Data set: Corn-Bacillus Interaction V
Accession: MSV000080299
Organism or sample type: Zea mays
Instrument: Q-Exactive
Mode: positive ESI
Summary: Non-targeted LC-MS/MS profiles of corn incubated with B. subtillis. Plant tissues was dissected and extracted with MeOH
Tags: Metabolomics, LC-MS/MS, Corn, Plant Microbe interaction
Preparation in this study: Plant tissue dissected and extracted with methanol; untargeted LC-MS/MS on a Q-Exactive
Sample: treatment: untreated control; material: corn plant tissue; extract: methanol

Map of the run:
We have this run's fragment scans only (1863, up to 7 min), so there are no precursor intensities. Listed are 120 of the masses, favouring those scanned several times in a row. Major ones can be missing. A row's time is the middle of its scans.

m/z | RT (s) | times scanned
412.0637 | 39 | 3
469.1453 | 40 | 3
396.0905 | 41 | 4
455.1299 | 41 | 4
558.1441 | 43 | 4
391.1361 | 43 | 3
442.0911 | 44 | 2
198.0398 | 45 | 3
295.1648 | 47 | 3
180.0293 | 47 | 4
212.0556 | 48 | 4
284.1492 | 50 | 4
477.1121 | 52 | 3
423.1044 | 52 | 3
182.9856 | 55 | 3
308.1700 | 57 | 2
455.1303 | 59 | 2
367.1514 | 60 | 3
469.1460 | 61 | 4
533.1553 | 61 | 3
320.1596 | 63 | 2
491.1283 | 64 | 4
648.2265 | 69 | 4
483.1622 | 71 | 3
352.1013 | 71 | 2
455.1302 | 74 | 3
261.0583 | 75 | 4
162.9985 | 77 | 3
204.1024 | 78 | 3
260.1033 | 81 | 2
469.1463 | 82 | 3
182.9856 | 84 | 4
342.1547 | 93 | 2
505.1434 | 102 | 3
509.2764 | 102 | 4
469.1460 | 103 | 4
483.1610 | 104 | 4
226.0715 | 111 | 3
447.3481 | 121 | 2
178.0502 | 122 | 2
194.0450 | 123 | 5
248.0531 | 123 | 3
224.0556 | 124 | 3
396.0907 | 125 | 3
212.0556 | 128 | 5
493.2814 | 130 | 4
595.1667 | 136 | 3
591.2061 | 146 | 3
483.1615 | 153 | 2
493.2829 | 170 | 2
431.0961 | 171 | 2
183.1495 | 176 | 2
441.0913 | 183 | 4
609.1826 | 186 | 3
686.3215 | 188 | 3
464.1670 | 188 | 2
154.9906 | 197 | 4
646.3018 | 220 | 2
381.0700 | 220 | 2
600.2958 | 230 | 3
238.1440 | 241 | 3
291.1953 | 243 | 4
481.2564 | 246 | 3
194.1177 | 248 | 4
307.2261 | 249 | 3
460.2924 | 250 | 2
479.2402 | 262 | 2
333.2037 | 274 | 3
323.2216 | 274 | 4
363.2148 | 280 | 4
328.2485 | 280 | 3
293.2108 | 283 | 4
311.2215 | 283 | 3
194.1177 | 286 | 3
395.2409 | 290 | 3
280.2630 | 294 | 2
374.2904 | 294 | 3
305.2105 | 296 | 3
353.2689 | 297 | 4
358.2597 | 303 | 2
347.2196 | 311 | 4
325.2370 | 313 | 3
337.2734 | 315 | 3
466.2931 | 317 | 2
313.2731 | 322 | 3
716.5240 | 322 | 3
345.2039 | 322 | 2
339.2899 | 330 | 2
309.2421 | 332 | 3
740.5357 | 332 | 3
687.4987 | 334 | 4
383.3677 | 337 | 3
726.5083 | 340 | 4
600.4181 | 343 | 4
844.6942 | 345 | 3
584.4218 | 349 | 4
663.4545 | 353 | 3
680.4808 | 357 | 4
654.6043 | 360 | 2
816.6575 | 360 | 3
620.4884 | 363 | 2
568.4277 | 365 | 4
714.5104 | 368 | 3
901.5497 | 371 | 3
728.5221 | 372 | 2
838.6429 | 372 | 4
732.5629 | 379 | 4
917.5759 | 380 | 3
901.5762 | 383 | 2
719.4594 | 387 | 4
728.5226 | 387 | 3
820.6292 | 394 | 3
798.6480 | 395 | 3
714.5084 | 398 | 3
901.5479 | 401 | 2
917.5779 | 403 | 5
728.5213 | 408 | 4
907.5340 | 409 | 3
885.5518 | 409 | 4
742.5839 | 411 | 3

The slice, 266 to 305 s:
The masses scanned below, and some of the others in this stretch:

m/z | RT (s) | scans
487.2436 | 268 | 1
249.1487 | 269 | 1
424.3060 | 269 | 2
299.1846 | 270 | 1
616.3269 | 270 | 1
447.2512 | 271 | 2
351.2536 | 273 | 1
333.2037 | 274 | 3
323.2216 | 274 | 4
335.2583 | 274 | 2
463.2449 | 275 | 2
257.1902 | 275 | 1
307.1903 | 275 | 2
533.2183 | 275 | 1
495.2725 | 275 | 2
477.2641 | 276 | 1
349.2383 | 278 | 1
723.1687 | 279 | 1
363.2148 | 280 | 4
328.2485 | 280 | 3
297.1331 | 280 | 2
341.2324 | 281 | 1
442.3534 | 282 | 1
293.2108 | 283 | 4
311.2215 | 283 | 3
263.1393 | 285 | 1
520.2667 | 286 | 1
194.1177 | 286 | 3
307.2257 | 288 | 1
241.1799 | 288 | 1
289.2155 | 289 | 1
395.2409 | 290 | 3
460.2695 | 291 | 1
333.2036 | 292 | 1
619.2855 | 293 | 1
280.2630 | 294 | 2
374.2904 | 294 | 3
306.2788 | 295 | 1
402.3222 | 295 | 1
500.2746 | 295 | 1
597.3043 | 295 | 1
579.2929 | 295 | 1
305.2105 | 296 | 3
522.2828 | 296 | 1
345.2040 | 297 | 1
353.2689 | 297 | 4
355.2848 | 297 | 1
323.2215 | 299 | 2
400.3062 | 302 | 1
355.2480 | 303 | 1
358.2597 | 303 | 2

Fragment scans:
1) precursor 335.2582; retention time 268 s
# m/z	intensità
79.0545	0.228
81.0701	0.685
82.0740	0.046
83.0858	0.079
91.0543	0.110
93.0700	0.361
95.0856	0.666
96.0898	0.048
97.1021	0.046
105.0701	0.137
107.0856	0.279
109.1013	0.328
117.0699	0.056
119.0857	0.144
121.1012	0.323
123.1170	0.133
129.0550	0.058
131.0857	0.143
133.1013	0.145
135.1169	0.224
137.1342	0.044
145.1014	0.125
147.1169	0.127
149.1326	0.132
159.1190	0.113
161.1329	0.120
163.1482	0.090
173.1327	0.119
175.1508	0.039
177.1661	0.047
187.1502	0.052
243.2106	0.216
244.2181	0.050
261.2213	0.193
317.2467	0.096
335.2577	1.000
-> Composition C21H35O3+; not identified further. Estimated probability 1.00.
Peak assignments: m/z 335.2577 C21H35O3+ precursor; m/z 317.2467 C21H33O2+ (H2O lost); m/z 261.2213 C18H29O+ (C3H6O2 lost); m/z 243.2106 C18H27+ (C3H8O3 lost); m/z 173.1327 C13H17+ (C8H18O3 lost); m/z 163.1482 C12H19+ (C9H16O3 lost); m/z 161.1329 C12H17+ (C9H18O3 lost); m/z 149.1326 C11H17+ (C10H18O3 lost); m/z 147.1169 C11H15+ (C10H20O3 lost); m/z 145.1014 C11H13+ (C10H22O3 lost); m/z 135.1169 C10H15+; m/z 133.1013 C10H13+; m/z 131.0857 C10H11+; m/z 129.0550 C6H9O3+; m/z 123.1170 C9H15+; m/z 121.1012 C9H13+; m/z 119.0857 C9H11+; m/z 117.0699 C9H9+; m/z 109.1013 C8H13+; m/z 107.0856 C8H11+; m/z 105.0701 C8H9+; m/z 97.1021 C7H13+; m/z 95.0856 C7H11+; m/z 93.0700 C7H9+; m/z 91.0543 C7H7+; m/z 83.0858 C6H11+; m/z 81.0701 C6H9+; m/z 79.0545 C6H7+

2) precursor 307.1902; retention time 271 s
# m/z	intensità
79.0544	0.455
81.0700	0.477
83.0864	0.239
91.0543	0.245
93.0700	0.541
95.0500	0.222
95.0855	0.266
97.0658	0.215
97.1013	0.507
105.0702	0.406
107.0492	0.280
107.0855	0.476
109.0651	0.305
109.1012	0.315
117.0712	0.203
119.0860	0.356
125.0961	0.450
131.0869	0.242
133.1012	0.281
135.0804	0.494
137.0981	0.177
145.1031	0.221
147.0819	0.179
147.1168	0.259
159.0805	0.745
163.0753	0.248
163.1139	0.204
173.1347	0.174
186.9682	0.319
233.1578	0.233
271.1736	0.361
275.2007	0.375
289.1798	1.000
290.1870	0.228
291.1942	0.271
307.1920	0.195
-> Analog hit: 8-[3-oxo-2-[(E)-pent-2-enyl]cyclopenten-1-yl]octanoic acid | CCC=CCC1=C(CCCCCCCC(=O)O)CCC1=O | [M+H]+ | delta +13.9793 | +O -H2. Formula C18H26O4, [M+H]+. The link is tentative.
Peak assignments: m/z 307.1920 C18H27O4+ precursor; m/z 290.1870 C18H26O3+•; m/z 289.1798 C18H25O3+ (H2O lost); m/z 163.0753 C10H11O2+ (C8H16O2 lost); m/z 159.0805 C11H11O+ (C7H16O3 lost); m/z 147.1168 C11H15+ (C7H12O4 lost); m/z 135.0804 C9H11O+ (C9H16O3 lost); m/z 133.1012 C10H13+ (C8H14O4 lost); m/z 119.0860 C9H11+ (C9H16O4 lost); m/z 109.1012 C8H13+ (C10H14O4 lost); m/z 109.0651 C7H9O+ (C11H18O3 lost); m/z 107.0855 C8H11+; m/z 107.0492 C7H7O+; m/z 105.0702 C8H9+; m/z 97.0658 C6H9O+; m/z 95.0855 C7H11+; m/z 95.0500 C6H7O+; m/z 93.0700 C7H9+; m/z 91.0543 C7H7+; m/z 81.0700 C6H9+; m/z 79.0544 C6H7+

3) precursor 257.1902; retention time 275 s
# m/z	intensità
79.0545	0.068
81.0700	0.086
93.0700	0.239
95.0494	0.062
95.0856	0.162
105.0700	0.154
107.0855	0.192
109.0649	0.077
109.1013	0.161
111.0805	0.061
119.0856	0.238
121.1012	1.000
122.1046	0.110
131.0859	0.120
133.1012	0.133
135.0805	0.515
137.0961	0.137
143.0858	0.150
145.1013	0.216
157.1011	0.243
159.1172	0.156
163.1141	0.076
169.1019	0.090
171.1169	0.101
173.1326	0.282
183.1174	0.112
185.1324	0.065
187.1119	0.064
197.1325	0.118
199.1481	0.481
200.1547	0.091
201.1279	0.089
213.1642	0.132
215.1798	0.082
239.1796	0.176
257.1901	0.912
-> Composition C18H25O+; not identified further. Estimated probability 1.00.
Peak assignments: m/z 257.1901 C18H25O+ precursor; m/z 239.1796 C18H23+ (H2O lost); m/z 215.1798 C16H23+ (C2H2O lost); m/z 213.1642 C16H21+ (C2H4O lost); m/z 201.1279 C14H17O+ (C4H8 lost); m/z 199.1481 C15H19+ (C3H6O lost); m/z 197.1325 C15H17+ (C3H8O lost); m/z 187.1119 C13H15O+ (C5H10 lost); m/z 185.1324 C14H17+ (C4H8O lost); m/z 183.1174 C14H15+ (C4H10O lost); m/z 173.1326 C13H17+ (C5H8O lost); m/z 171.1169 C13H15+ (C5H10O lost); m/z 169.1019 C13H13+ (C5H12O lost); m/z 159.1172 C12H15+ (C6H10O lost); m/z 157.1011 C12H13+ (C6H12O lost); m/z 145.1013 C11H13+ (C7H12O lost); m/z 143.0858 C11H11+ (C7H14O lost); m/z 137.0961 C9H13O+ (C9H12 lost); m/z 135.0805 C9H11O+ (C9H14 lost); m/z 133.1012 C10H13+ (C8H12O lost); m/z 131.0859 C10H11+ (C8H14O lost); m/z 121.1012 C9H13+ (C9H12O lost); m/z 119.0856 C9H11+ (C9H14O lost); m/z 111.0805 C7H11O+ (C11H14 lost); m/z 109.1013 C8H13+ (C10H12O lost); m/z 109.0649 C7H9O+ (C11H16 lost); m/z 107.0855 C8H11+ (C10H14O lost); m/z 105.0700 C8H9+ (C10H16O lost); m/z 95.0856 C7H11+ (C11H14O lost); m/z 95.0494 C6H7O+ (C12H18 lost); m/z 93.0700 C7H9+ (C11H16O lost); m/z 81.0700 C6H9+ (C12H16O lost); m/z 79.0545 C6H7+ (C12H18O lost)

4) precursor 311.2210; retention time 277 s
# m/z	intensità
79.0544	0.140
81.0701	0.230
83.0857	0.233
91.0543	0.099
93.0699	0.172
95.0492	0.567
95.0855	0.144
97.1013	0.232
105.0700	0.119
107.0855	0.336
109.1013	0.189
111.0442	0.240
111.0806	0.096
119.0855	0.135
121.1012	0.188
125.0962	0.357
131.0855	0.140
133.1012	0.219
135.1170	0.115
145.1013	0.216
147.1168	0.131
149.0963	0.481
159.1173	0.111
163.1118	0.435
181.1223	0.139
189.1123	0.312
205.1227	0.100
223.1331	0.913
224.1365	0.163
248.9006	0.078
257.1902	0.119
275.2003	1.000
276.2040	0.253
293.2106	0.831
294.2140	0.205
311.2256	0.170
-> Composition C18H31O4+; not identified further. Estimated probability 1.00.
Peak assignments: m/z 311.2256 C18H31O4+ precursor; m/z 293.2106 C18H29O3+ (H2O lost); m/z 275.2003 C18H27O2+ (2 H2O lost); m/z 257.1902 C18H25O+ (3 H2O lost); m/z 223.1331 C13H19O3+ (C5H12O lost); m/z 189.1123 C9H17O4+ (C9H14 lost); m/z 181.1223 C11H17O2+ (C7H14O2 lost); m/z 163.1118 C11H15O+ (C7H16O3 lost); m/z 159.1173 C12H15+; m/z 149.0963 C10H13O+ (C8H18O3 lost); m/z 147.1168 C11H15+ (C7H16O4 lost); m/z 145.1013 C11H13+; m/z 135.1170 C10H15+ (C8H16O4 lost); m/z 133.1012 C10H13+ (C8H18O4 lost); m/z 131.0855 C10H11+; m/z 125.0962 C8H13O+ (C10H18O3 lost); m/z 121.1012 C9H13+ (C9H18O4 lost); m/z 119.0855 C9H11+ (C9H20O4 lost); m/z 111.0806 C7H11O+; m/z 111.0442 C6H7O2+; m/z 109.1013 C8H13+; m/z 107.0855 C8H11+; m/z 105.0700 C8H9+; m/z 97.1013 C7H13+; m/z 95.0855 C7H11+; m/z 95.0492 C6H7O+; m/z 93.0699 C7H9+; m/z 91.0543 C7H7+; m/z 83.0857 C6H11+; m/z 81.0701 C6H9+; m/z 79.0544 C6H7+

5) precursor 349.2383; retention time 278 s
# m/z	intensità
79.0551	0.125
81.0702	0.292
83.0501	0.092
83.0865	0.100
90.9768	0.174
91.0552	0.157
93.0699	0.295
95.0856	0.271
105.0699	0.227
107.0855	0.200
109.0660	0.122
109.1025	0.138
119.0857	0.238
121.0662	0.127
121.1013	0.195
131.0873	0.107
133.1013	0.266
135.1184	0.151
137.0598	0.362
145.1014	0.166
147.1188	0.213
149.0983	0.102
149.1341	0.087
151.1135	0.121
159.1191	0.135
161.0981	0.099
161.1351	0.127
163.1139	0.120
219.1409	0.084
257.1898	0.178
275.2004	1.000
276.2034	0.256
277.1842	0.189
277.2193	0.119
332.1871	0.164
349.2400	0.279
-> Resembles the [M+H-2H2O]+ spectrum of FA 18:2;O3 (m/z 293.2111); the precursor differs by +C3H4O. That gives C21H33O4+. The scaffold is a hypothesis.
Peak assignments: m/z 349.2400 C21H33O4+ precursor; m/z 275.2004 C18H27O2+ (C3H6O2 lost); m/z 257.1898 C18H25O+ (C3H8O3 lost); m/z 145.1014 C11H13+; m/z 133.1013 C10H13+; m/z 121.1013 C9H13+; m/z 119.0857 C9H11+; m/z 107.0855 C8H11+; m/z 105.0699 C8H9+; m/z 95.0856 C7H11+; m/z 93.0699 C7H9+; m/z 91.0552 C7H7+; m/z 83.0865 C6H11+; m/z 81.0702 C6H9+; m/z 79.0551 C6H7+

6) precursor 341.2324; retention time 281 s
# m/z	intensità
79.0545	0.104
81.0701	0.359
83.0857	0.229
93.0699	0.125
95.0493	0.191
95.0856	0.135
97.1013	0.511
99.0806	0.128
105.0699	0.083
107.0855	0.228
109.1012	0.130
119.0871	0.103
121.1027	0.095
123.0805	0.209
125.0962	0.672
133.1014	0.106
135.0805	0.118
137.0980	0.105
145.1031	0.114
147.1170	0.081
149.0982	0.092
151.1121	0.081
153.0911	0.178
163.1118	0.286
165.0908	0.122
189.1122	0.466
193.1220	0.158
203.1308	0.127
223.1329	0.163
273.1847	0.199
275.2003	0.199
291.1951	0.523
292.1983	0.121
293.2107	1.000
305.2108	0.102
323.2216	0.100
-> Composition C19H33O5+; not identified further. Estimated probability 0.95.
Peak assignments: m/z 323.2216 C19H31O4+ (H2O lost); m/z 305.2108 C19H29O3+ (2 H2O lost); m/z 293.2107 C18H29O3+ (CH4O2 lost); m/z 291.1951 C18H27O3+; m/z 275.2003 C18H27O2+; m/z 273.1847 C18H25O2+; m/z 223.1329 C13H19O3+ (C6H14O2 lost); m/z 193.1220 C12H17O2+ (C7H16O3 lost); m/z 189.1122 C9H17O4+ (C10H16O lost); m/z 165.0908 C10H13O2+ (C9H20O3 lost); m/z 163.1118 C11H15O+ (C8H18O4 lost); m/z 153.0911 C9H13O2+ (C10H20O3 lost); m/z 151.1121 C10H15O+ (C9H18O4 lost); m/z 147.1170 C11H15+ (C8H18O5 lost); m/z 135.0805 C9H11O+; m/z 133.1014 C10H13+; m/z 125.0962 C8H13O+; m/z 123.0805 C8H11O+; m/z 109.1012 C8H13+; m/z 107.0855 C8H11+; m/z 105.0699 C8H9+; m/z 99.0806 C6H11O+; m/z 97.1013 C7H13+; m/z 95.0856 C7H11+; m/z 95.0493 C6H7O+; m/z 93.0699 C7H9+; m/z 83.0857 C6H11+; m/z 81.0701 C6H9+; m/z 79.0545 C6H7+

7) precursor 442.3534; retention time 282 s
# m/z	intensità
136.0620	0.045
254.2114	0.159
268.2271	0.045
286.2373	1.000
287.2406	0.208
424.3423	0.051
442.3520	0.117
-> Tentative composition C25H48NO5+. Estimated probability 0.69.
Peak assignments: m/z 442.3520 C25H48NO5+ precursor; m/z 424.3423 C25H46NO4+ (H2O lost); m/z 286.2373 C16H32NO3+ (C9H16O2 lost); m/z 268.2271 C16H30NO2+ (C9H18O3 lost); m/z 254.2114 C15H28NO2+ (C10H20O3 lost)

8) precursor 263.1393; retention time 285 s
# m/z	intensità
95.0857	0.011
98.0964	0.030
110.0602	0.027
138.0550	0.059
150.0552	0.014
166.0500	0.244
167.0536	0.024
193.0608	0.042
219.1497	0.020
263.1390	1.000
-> C14H19N2O3+; most likely C14H18N2O3 as [M+H]+. No structure assigned. Estimated probability 0.90.
Peak assignments: m/z 263.1390 C14H19N2O3+ precursor; m/z 219.1497 C13H19N2O+ (CO2 lost); m/z 193.0608 C9H9N2O3+ (C5H10 lost); m/z 166.0500 C8H8NO3+ (C6H11N lost); m/z 150.0552 C8H8NO2+ (C6H11NO lost); m/z 138.0550 C7H8NO2+ (C7H11NO lost); m/z 110.0602 C6H8NO+ (C8H11NO2 lost); m/z 98.0964 C6H12N+ (C8H7NO3 lost); m/z 95.0857 C7H11+ (C7H8N2O3 lost)

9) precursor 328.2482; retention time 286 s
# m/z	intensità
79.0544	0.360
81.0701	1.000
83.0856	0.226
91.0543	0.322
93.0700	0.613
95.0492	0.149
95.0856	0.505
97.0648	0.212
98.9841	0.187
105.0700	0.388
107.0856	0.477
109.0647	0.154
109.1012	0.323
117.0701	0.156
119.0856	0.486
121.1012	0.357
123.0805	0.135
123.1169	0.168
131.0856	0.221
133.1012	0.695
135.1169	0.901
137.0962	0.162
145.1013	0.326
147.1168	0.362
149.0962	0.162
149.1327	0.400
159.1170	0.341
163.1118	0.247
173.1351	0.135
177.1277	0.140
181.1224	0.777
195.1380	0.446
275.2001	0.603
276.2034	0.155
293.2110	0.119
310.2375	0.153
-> C18H34NO4+; most likely C18H30O4 as [M+NH4]+. No structure assigned. Estimated probability 0.98.
Peak assignments: m/z 310.2375 C18H32NO3+ (H2O lost); m/z 293.2110 C18H29O3+ (H2O + NH3 lost); m/z 275.2001 C18H27O2+ (2 H2O + NH3 lost); m/z 195.1380 C12H19O2+ (C6H15NO2 lost); m/z 181.1224 C11H17O2+ (C7H17NO2 lost); m/z 177.1277 C12H17O+; m/z 163.1118 C11H15O+; m/z 159.1170 C12H15+; m/z 149.1327 C11H17+ (C7H17NO4 lost); m/z 149.0962 C10H13O+; m/z 147.1168 C11H15+; m/z 145.1013 C11H13+; m/z 137.0962 C9H13O+ (C9H21NO3 lost); m/z 135.1169 C10H15+ (C8H19NO4 lost); m/z 133.1012 C10H13+; m/z 131.0856 C10H11+; m/z 123.1169 C9H15+; m/z 123.0805 C8H11O+; m/z 121.1012 C9H13+; m/z 119.0856 C9H11+; m/z 117.0701 C9H9+; m/z 109.1012 C8H13+; m/z 109.0647 C7H9O+; m/z 107.0856 C8H11+; m/z 105.0700 C8H9+; m/z 97.0648 C6H9O+; m/z 95.0856 C7H11+; m/z 95.0492 C6H7O+; m/z 93.0700 C7H9+; m/z 91.0543 C7H7+; m/z 83.0856 C6H11+; m/z 81.0701 C6H9+; m/z 79.0544 C6H7+

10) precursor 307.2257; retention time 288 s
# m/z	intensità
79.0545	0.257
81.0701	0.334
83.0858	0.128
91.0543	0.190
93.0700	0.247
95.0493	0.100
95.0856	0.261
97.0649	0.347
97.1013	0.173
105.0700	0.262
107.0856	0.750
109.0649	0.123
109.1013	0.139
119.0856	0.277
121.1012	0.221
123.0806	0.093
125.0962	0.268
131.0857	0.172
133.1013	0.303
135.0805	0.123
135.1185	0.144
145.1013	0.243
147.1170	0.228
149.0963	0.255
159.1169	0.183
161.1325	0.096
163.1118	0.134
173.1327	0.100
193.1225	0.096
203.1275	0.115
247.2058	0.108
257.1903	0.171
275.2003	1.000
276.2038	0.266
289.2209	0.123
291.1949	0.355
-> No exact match. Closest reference: FA 18:2;O3 ([M+H-2H2O]+ 293.2111), shifted by +14.0157 (+CH2). That gives C19H31O3+. Probably one more CH2 (methylated form or homolog); the site is not known. The link is tentative.
Peak assignments: m/z 275.2003 C18H27O2+ (CH4O lost); m/z 257.1903 C18H25O+; m/z 247.2058 C17H27O+ (C2H4O2 lost); m/z 173.1327 C13H17+ (C6H14O3 lost); m/z 163.1118 C11H15O+ (C8H16O2 lost); m/z 161.1325 C12H17+ (C7H14O3 lost); m/z 159.1169 C12H15+ (C7H16O3 lost); m/z 149.0963 C10H13O+ (C9H18O2 lost); m/z 147.1170 C11H15+ (C8H16O3 lost); m/z 145.1013 C11H13+ (C8H18O3 lost); m/z 135.0805 C9H11O+ (C10H20O2 lost); m/z 133.1013 C10H13+ (C9H18O3 lost); m/z 131.0857 C10H11+ (C9H20O3 lost); m/z 125.0962 C8H13O+ (C11H18O2 lost); m/z 123.0806 C8H11O+ (C11H20O2 lost); m/z 121.1012 C9H13+ (C10H18O3 lost); m/z 119.0856 C9H11+ (C10H20O3 lost); m/z 109.1013 C8H13+ (C11H18O3 lost); m/z 109.0649 C7H9O+ (C12H22O2 lost); m/z 107.0856 C8H11+; m/z 105.0700 C8H9+; m/z 97.1013 C7H13+; m/z 97.0649 C6H9O+; m/z 95.0856 C7H11+; m/z 95.0493 C6H7O+; m/z 93.0700 C7H9+; m/z 91.0543 C7H7+; m/z 83.0858 C6H11+; m/z 81.0701 C6H9+; m/z 79.0545 C6H7+

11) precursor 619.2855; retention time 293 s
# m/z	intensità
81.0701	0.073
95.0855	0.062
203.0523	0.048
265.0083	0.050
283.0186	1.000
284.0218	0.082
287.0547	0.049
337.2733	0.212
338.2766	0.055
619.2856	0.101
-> [M+Na]+ of LPI 18:2, C27H49O12P. Estimated probability 0.92.
Peak assignments: m/z 619.2856 C27H49NaO12P+ precursor; m/z 337.2733 C21H37O3+; m/z 287.0547 C15H11O6+; m/z 283.0186 C6H13NaO9P+; m/z 265.0083 C6H11NaO8P+; m/z 203.0523 C6H12NaO6+; m/z 95.0855 C7H11+; m/z 81.0701 C6H9+

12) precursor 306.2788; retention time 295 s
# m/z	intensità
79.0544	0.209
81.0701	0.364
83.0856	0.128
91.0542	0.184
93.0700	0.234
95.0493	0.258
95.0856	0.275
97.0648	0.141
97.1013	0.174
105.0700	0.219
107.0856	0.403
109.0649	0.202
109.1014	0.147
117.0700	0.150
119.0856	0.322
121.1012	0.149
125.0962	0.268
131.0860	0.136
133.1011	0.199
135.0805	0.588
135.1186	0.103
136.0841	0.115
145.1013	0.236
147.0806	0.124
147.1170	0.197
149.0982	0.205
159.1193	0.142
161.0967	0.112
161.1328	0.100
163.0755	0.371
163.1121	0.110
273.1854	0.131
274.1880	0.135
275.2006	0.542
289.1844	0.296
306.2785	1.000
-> Composition C20H36NO+; not identified further. A better scan would help confirm this. Estimated probability 0.96.
Peak assignments: m/z 306.2785 C20H36NO+ precursor; m/z 163.1121 C11H15O+ (C9H21N lost); m/z 161.1328 C12H17+ (C8H19NO lost); m/z 161.0967 C11H13O+; m/z 147.1170 C11H15+ (C9H21NO lost); m/z 147.0806 C10H11O+; m/z 145.1013 C11H13+; m/z 135.0805 C9H11O+ (C11H25N lost); m/z 133.1011 C10H13+ (C10H23NO lost); m/z 131.0860 C10H11+; m/z 125.0962 C8H13O+ (C12H23N lost); m/z 121.1012 C9H13+ (C11H23NO lost); m/z 119.0856 C9H11+ (C11H25NO lost); m/z 117.0700 C9H9+; m/z 109.1014 C8H13+ (C12H23NO lost); m/z 109.0649 C7H9O+ (C13H27N lost); m/z 107.0856 C8H11+ (C12H25NO lost); m/z 105.0700 C8H9+; m/z 97.1013 C7H13+; m/z 97.0648 C6H9O+; m/z 95.0856 C7H11+; m/z 95.0493 C6H7O+; m/z 93.0700 C7H9+; m/z 91.0542 C7H7+; m/z 83.0856 C6H11+; m/z 81.0701 C6H9+; m/z 79.0544 C6H7+

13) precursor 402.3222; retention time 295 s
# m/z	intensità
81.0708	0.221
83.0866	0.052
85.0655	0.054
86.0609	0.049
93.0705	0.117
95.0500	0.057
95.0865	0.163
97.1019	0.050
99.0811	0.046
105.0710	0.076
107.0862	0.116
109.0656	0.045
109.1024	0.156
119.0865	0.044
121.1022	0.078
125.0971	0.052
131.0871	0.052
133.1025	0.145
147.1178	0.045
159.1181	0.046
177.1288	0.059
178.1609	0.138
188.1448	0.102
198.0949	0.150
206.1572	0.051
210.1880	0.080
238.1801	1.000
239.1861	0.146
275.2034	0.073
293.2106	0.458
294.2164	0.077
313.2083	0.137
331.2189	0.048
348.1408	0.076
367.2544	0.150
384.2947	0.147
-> Tentative composition C22H44NO5+. A better scan would help confirm this. Some main peaks are unassigned, so the spectrum may be mixed.

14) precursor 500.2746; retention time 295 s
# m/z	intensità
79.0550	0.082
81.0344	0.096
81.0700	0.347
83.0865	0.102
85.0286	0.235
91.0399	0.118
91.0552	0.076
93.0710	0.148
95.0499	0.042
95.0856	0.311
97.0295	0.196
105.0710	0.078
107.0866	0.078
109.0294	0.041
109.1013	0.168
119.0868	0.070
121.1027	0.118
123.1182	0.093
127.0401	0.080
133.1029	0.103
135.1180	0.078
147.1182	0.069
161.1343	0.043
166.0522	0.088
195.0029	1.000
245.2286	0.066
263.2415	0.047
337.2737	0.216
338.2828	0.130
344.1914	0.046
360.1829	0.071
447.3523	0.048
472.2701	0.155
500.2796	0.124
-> Likely the lipid LPE 18:2 (C23H44NO7P, [M+Na]+). A better scan would help confirm this. Estimated probability 0.85.
Peak assignments: m/z 500.2796 C23H44NNaO7P+ precursor; m/z 337.2737 C21H37O3+ (C2H7NNaO4P lost); m/z 195.0029 C3H9NaO6P+; m/z 109.1013 C8H13+; m/z 109.0294 C6H5O2+; m/z 95.0856 C7H11+; m/z 95.0499 C6H7O+; m/z 91.0552 C7H7+; m/z 91.0399 C3H7O3+; m/z 85.0286 C4H5O2+; m/z 83.0865 C6H11+; m/z 81.0700 C6H9+; m/z 81.0344 C5H5O+; m/z 79.0550 C6H7+

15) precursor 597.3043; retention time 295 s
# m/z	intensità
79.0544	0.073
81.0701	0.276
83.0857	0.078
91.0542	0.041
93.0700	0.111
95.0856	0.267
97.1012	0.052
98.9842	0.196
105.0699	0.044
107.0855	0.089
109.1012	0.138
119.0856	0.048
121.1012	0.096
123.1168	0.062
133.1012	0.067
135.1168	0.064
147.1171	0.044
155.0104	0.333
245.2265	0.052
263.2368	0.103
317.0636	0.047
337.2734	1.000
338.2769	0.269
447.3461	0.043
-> Comes out with scan 11, and the two masses fit one molecule, C27H49O12P, as [M+Na]+ there and [M+H]+ here. A weak lead: LPI 18:2, C27H49O12P, [M+H]+. Estimated probability 0.64.
Peak assignments: m/z 337.2734 C21H37O3+; m/z 317.0636 C9H18O10P+; m/z 263.2368 C18H31O+; m/z 245.2265 C18H29+; m/z 155.0104 C3H8O5P+; m/z 147.1171 C11H15+; m/z 135.1168 C10H15+; m/z 133.1012 C10H13+; m/z 123.1168 C9H15+; m/z 121.1012 C9H13+; m/z 119.0856 C9H11+; m/z 109.1012 C8H13+; m/z 107.0855 C8H11+; m/z 105.0699 C8H9+; m/z 98.9842 H4O4P+; m/z 97.1012 C7H13+; m/z 95.0856 C7H11+; m/z 93.0700 C7H9+; m/z 91.0542 C7H7+; m/z 83.0857 C6H11+; m/z 81.0701 C6H9+; m/z 79.0544 C6H7+

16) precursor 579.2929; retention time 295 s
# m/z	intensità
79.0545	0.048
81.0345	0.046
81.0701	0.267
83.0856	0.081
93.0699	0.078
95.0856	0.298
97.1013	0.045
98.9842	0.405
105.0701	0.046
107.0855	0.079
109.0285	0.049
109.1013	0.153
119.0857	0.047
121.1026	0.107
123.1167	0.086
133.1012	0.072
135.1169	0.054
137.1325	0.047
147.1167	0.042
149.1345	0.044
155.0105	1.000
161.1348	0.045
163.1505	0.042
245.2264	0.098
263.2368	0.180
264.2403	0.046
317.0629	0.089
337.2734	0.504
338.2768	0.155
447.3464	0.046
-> Tentative composition C27H48O11P+. Estimated probability 0.81.
Peak assignments: m/z 337.2734 C21H37O3+; m/z 317.0629 C9H18O10P+; m/z 263.2368 C18H31O+; m/z 245.2264 C18H29+; m/z 155.0105 C3H8O5P+; m/z 147.1167 C11H15+; m/z 137.1325 C10H17+; m/z 135.1169 C10H15+; m/z 133.1012 C10H13+; m/z 123.1167 C9H15+; m/z 119.0857 C9H11+; m/z 109.1013 C8H13+; m/z 109.0285 C6H5O2+; m/z 107.0855 C8H11+; m/z 105.0701 C8H9+; m/z 98.9842 H4O4P+; m/z 97.1013 C7H13+; m/z 95.0856 C7H11+; m/z 93.0699 C7H9+; m/z 83.0856 C6H11+; m/z 81.0701 C6H9+; m/z 81.0345 C5H5O+; m/z 79.0545 C6H7+

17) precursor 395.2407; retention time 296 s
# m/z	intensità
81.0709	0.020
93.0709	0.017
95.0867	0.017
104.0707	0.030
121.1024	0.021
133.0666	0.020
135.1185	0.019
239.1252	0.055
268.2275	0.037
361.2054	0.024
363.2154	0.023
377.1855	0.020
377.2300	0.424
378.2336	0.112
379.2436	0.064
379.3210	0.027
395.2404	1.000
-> Tentative composition C20H36NaO6+. A better scan would help confirm this. Estimated probability 0.78.
Peak assignments: m/z 395.2404 C20H36NaO6+ precursor; m/z 377.2300 C20H34NaO5+ (H2O lost); m/z 363.2154 C19H32NaO5+ (CH4O lost); m/z 239.1252 C11H20NaO4+ (C9H16O2 lost); m/z 93.0709 C7H9+; m/z 81.0709 C6H9+

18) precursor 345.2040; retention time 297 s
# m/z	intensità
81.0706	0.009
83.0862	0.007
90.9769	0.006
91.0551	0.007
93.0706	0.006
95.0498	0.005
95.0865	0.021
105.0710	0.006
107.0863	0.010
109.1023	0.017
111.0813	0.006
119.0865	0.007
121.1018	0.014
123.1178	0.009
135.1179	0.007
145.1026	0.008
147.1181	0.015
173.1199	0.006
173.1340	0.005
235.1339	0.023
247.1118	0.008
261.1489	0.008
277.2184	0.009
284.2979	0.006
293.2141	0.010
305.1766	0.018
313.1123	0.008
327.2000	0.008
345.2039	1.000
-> C19H30NaO4+; most likely C19H30O4 as [M+Na]+. No structure assigned. Estimated probability 0.76.
Peak assignments: m/z 345.2039 C19H30NaO4+ precursor; m/z 261.1489 C16H21O3+; m/z 235.1339 C14H19O3+ (C5H11NaO lost); m/z 135.1179 C10H15+; m/z 123.1178 C9H15+; m/z 121.1018 C9H13+; m/z 119.0865 C9H11+; m/z 111.0813 C7H11O+; m/z 107.0863 C8H11+; m/z 95.0865 C7H11+; m/z 95.0498 C6H7O+; m/z 93.0706 C7H9+; m/z 91.0551 C7H7+; m/z 83.0862 C6H11+; m/z 81.0706 C6H9+

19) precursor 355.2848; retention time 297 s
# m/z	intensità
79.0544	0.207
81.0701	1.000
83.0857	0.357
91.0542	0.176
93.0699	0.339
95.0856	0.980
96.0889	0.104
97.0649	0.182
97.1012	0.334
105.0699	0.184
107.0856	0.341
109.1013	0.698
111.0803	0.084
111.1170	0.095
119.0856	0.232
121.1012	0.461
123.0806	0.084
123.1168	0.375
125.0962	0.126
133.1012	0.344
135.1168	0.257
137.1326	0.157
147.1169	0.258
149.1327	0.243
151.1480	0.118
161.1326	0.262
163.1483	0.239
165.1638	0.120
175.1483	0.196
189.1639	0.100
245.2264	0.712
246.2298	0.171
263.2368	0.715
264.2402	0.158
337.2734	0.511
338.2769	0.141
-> C21H39O4+; most likely C21H38O4 as [M+H]+. No structure assigned. Estimated probability 0.95.
Peak assignments: m/z 337.2734 C21H37O3+ (H2O lost); m/z 263.2368 C18H31O+ (C3H8O3 lost); m/z 245.2264 C18H29+; m/z 189.1639 C14H21+; m/z 175.1483 C13H19+; m/z 165.1638 C12H21+ (C9H18O4 lost); m/z 163.1483 C12H19+ (C9H20O4 lost); m/z 161.1326 C12H17+; m/z 151.1480 C11H19+; m/z 149.1327 C11H17+; m/z 147.1169 C11H15+; m/z 137.1326 C10H17+; m/z 135.1168 C10H15+; m/z 133.1012 C10H13+; m/z 125.0962 C8H13O+; m/z 123.1168 C9H15+; m/z 123.0806 C8H11O+; m/z 121.1012 C9H13+; m/z 119.0856 C9H11+; m/z 111.1170 C8H15+; m/z 111.0803 C7H11O+; m/z 109.1013 C8H13+; m/z 107.0856 C8H11+; m/z 105.0699 C8H9+; m/z 97.1012 C7H13+; m/z 97.0649 C6H9O+; m/z 95.0856 C7H11+; m/z 93.0699 C7H9+; m/z 91.0542 C7H7+; m/z 83.0857 C6H11+; m/z 81.0701 C6H9+; m/z 79.0544 C6H7+

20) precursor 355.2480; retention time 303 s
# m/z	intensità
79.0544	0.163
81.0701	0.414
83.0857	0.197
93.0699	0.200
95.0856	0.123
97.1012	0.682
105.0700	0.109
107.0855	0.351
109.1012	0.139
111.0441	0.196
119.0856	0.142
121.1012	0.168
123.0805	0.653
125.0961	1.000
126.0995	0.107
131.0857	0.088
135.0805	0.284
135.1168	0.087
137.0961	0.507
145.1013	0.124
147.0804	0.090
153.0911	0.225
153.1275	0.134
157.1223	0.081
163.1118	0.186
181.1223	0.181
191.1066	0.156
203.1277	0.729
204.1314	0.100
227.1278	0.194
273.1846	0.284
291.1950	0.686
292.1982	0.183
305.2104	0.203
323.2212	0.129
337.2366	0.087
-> C20H35O5+; most likely C20H34O5 as [M+H]+. No structure assigned. Estimated probability 0.93.
Peak assignments: m/z 337.2366 C20H33O4+ (H2O lost); m/z 323.2212 C19H31O4+ (CH4O lost); m/z 305.2104 C19H29O3+; m/z 291.1950 C18H27O3+; m/z 273.1846 C18H25O2+; m/z 227.1278 C12H19O4+ (C8H16O lost); m/z 203.1277 C10H19O4+ (C10H16O lost); m/z 191.1066 C12H15O2+; m/z 181.1223 C11H17O2+ (C9H18O3 lost); m/z 163.1118 C11H15O+ (C9H20O4 lost); m/z 157.1223 C9H17O2+ (C11H18O3 lost); m/z 153.1275 C10H17O+; m/z 153.0911 C9H13O2+; m/z 147.0804 C10H11O+; m/z 145.1013 C11H13+; m/z 137.0961 C9H13O+; m/z 135.1168 C10H15+; m/z 135.0805 C9H11O+; m/z 131.0857 C10H11+; m/z 125.0961 C8H13O+; m/z 123.0805 C8H11O+; m/z 121.1012 C9H13+; m/z 119.0856 C9H11+; m/z 111.0441 C6H7O2+; m/z 109.1012 C8H13+; m/z 107.0855 C8H11+; m/z 105.0700 C8H9+; m/z 97.1012 C7H13+; m/z 95.0856 C7H11+; m/z 93.0699 C7H9+; m/z 83.0857 C6H11+; m/z 81.0701 C6H9+; m/z 79.0544 C6H7+

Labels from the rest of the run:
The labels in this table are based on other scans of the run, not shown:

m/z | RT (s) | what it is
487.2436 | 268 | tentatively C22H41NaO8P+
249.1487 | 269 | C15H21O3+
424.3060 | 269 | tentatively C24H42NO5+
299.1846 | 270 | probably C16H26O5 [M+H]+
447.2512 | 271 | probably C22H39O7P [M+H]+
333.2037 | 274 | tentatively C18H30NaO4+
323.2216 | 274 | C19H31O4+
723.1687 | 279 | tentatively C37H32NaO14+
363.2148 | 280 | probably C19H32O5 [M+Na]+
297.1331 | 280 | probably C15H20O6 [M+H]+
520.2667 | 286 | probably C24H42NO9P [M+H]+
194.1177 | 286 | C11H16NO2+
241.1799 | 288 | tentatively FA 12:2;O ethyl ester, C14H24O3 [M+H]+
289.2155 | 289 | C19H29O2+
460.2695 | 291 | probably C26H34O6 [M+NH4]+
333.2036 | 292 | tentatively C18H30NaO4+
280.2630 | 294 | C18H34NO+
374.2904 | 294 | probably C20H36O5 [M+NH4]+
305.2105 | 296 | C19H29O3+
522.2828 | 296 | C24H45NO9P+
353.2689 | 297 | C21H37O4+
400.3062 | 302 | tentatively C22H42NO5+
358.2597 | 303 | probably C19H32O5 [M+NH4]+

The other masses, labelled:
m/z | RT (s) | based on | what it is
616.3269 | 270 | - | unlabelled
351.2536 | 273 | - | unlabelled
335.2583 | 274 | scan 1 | C21H35O3+
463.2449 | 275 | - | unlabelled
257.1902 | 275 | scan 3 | C18H25O+
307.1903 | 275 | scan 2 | probably C18H26O4 [M+H]+
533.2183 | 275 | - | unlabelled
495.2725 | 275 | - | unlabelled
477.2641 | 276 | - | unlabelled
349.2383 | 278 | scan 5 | C21H33O4+
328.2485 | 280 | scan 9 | probably C18H30O4 [M+NH4]+
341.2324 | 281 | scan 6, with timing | probably [M+H]+ of the molecule that gives 363.2148 (C19H32O5)
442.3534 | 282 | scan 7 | tentatively C25H48NO5+
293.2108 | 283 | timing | probably [M+H-H2O]+ of the molecule that gives 328.2485 (C18H30O4)
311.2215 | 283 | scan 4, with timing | probably [M+H]+ of the molecule that gives 328.2485 (C18H30O4)
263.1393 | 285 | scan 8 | probably C14H18N2O3 [M+H]+
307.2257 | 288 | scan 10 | C19H31O3+
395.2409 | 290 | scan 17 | tentatively C20H36NaO6+
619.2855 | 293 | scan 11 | LPI 18:2, C27H49O12P [M+Na]+
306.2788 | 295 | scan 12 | probably C20H36NO+
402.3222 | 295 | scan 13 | tentatively C22H44NO5+ (the spectrum may be mixed)
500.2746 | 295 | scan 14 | likely LPE 18:2, C23H44NO7P [M+Na]+
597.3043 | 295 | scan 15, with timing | probably [M+H]+ of the molecule that gives 619.2855 (LPI 18:2)
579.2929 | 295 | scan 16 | tentatively C27H48O11P+
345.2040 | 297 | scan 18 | probably C19H30O4 [M+Na]+
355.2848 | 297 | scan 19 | probably C21H38O4 [M+H]+
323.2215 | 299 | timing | probably [M+H]+ of the molecule that gives 345.2040 (C19H30O4)
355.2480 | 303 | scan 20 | probably C20H34O5 [M+H]+

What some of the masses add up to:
- At 280 s, 2 masses probably come from one molecule, C19H32O5: 363.2148 [M+Na]+ and 341.2324 [M+H]+.
- At 280 s, 3 masses probably come from one molecule, C18H30O4: 328.2485 [M+NH4]+, 311.2215 [M+H]+ and 293.2108 [M+H-H2O]+.
- At 293 s, 2 masses probably come from one molecule, LPI 18:2 (C27H49O12P): 619.2855 [M+Na]+ and 597.3043 [M+H]+.
- At 297 s, 2 masses probably come from one molecule, C19H30O4: 345.2040 [M+Na]+ and 323.2215 [M+H]+.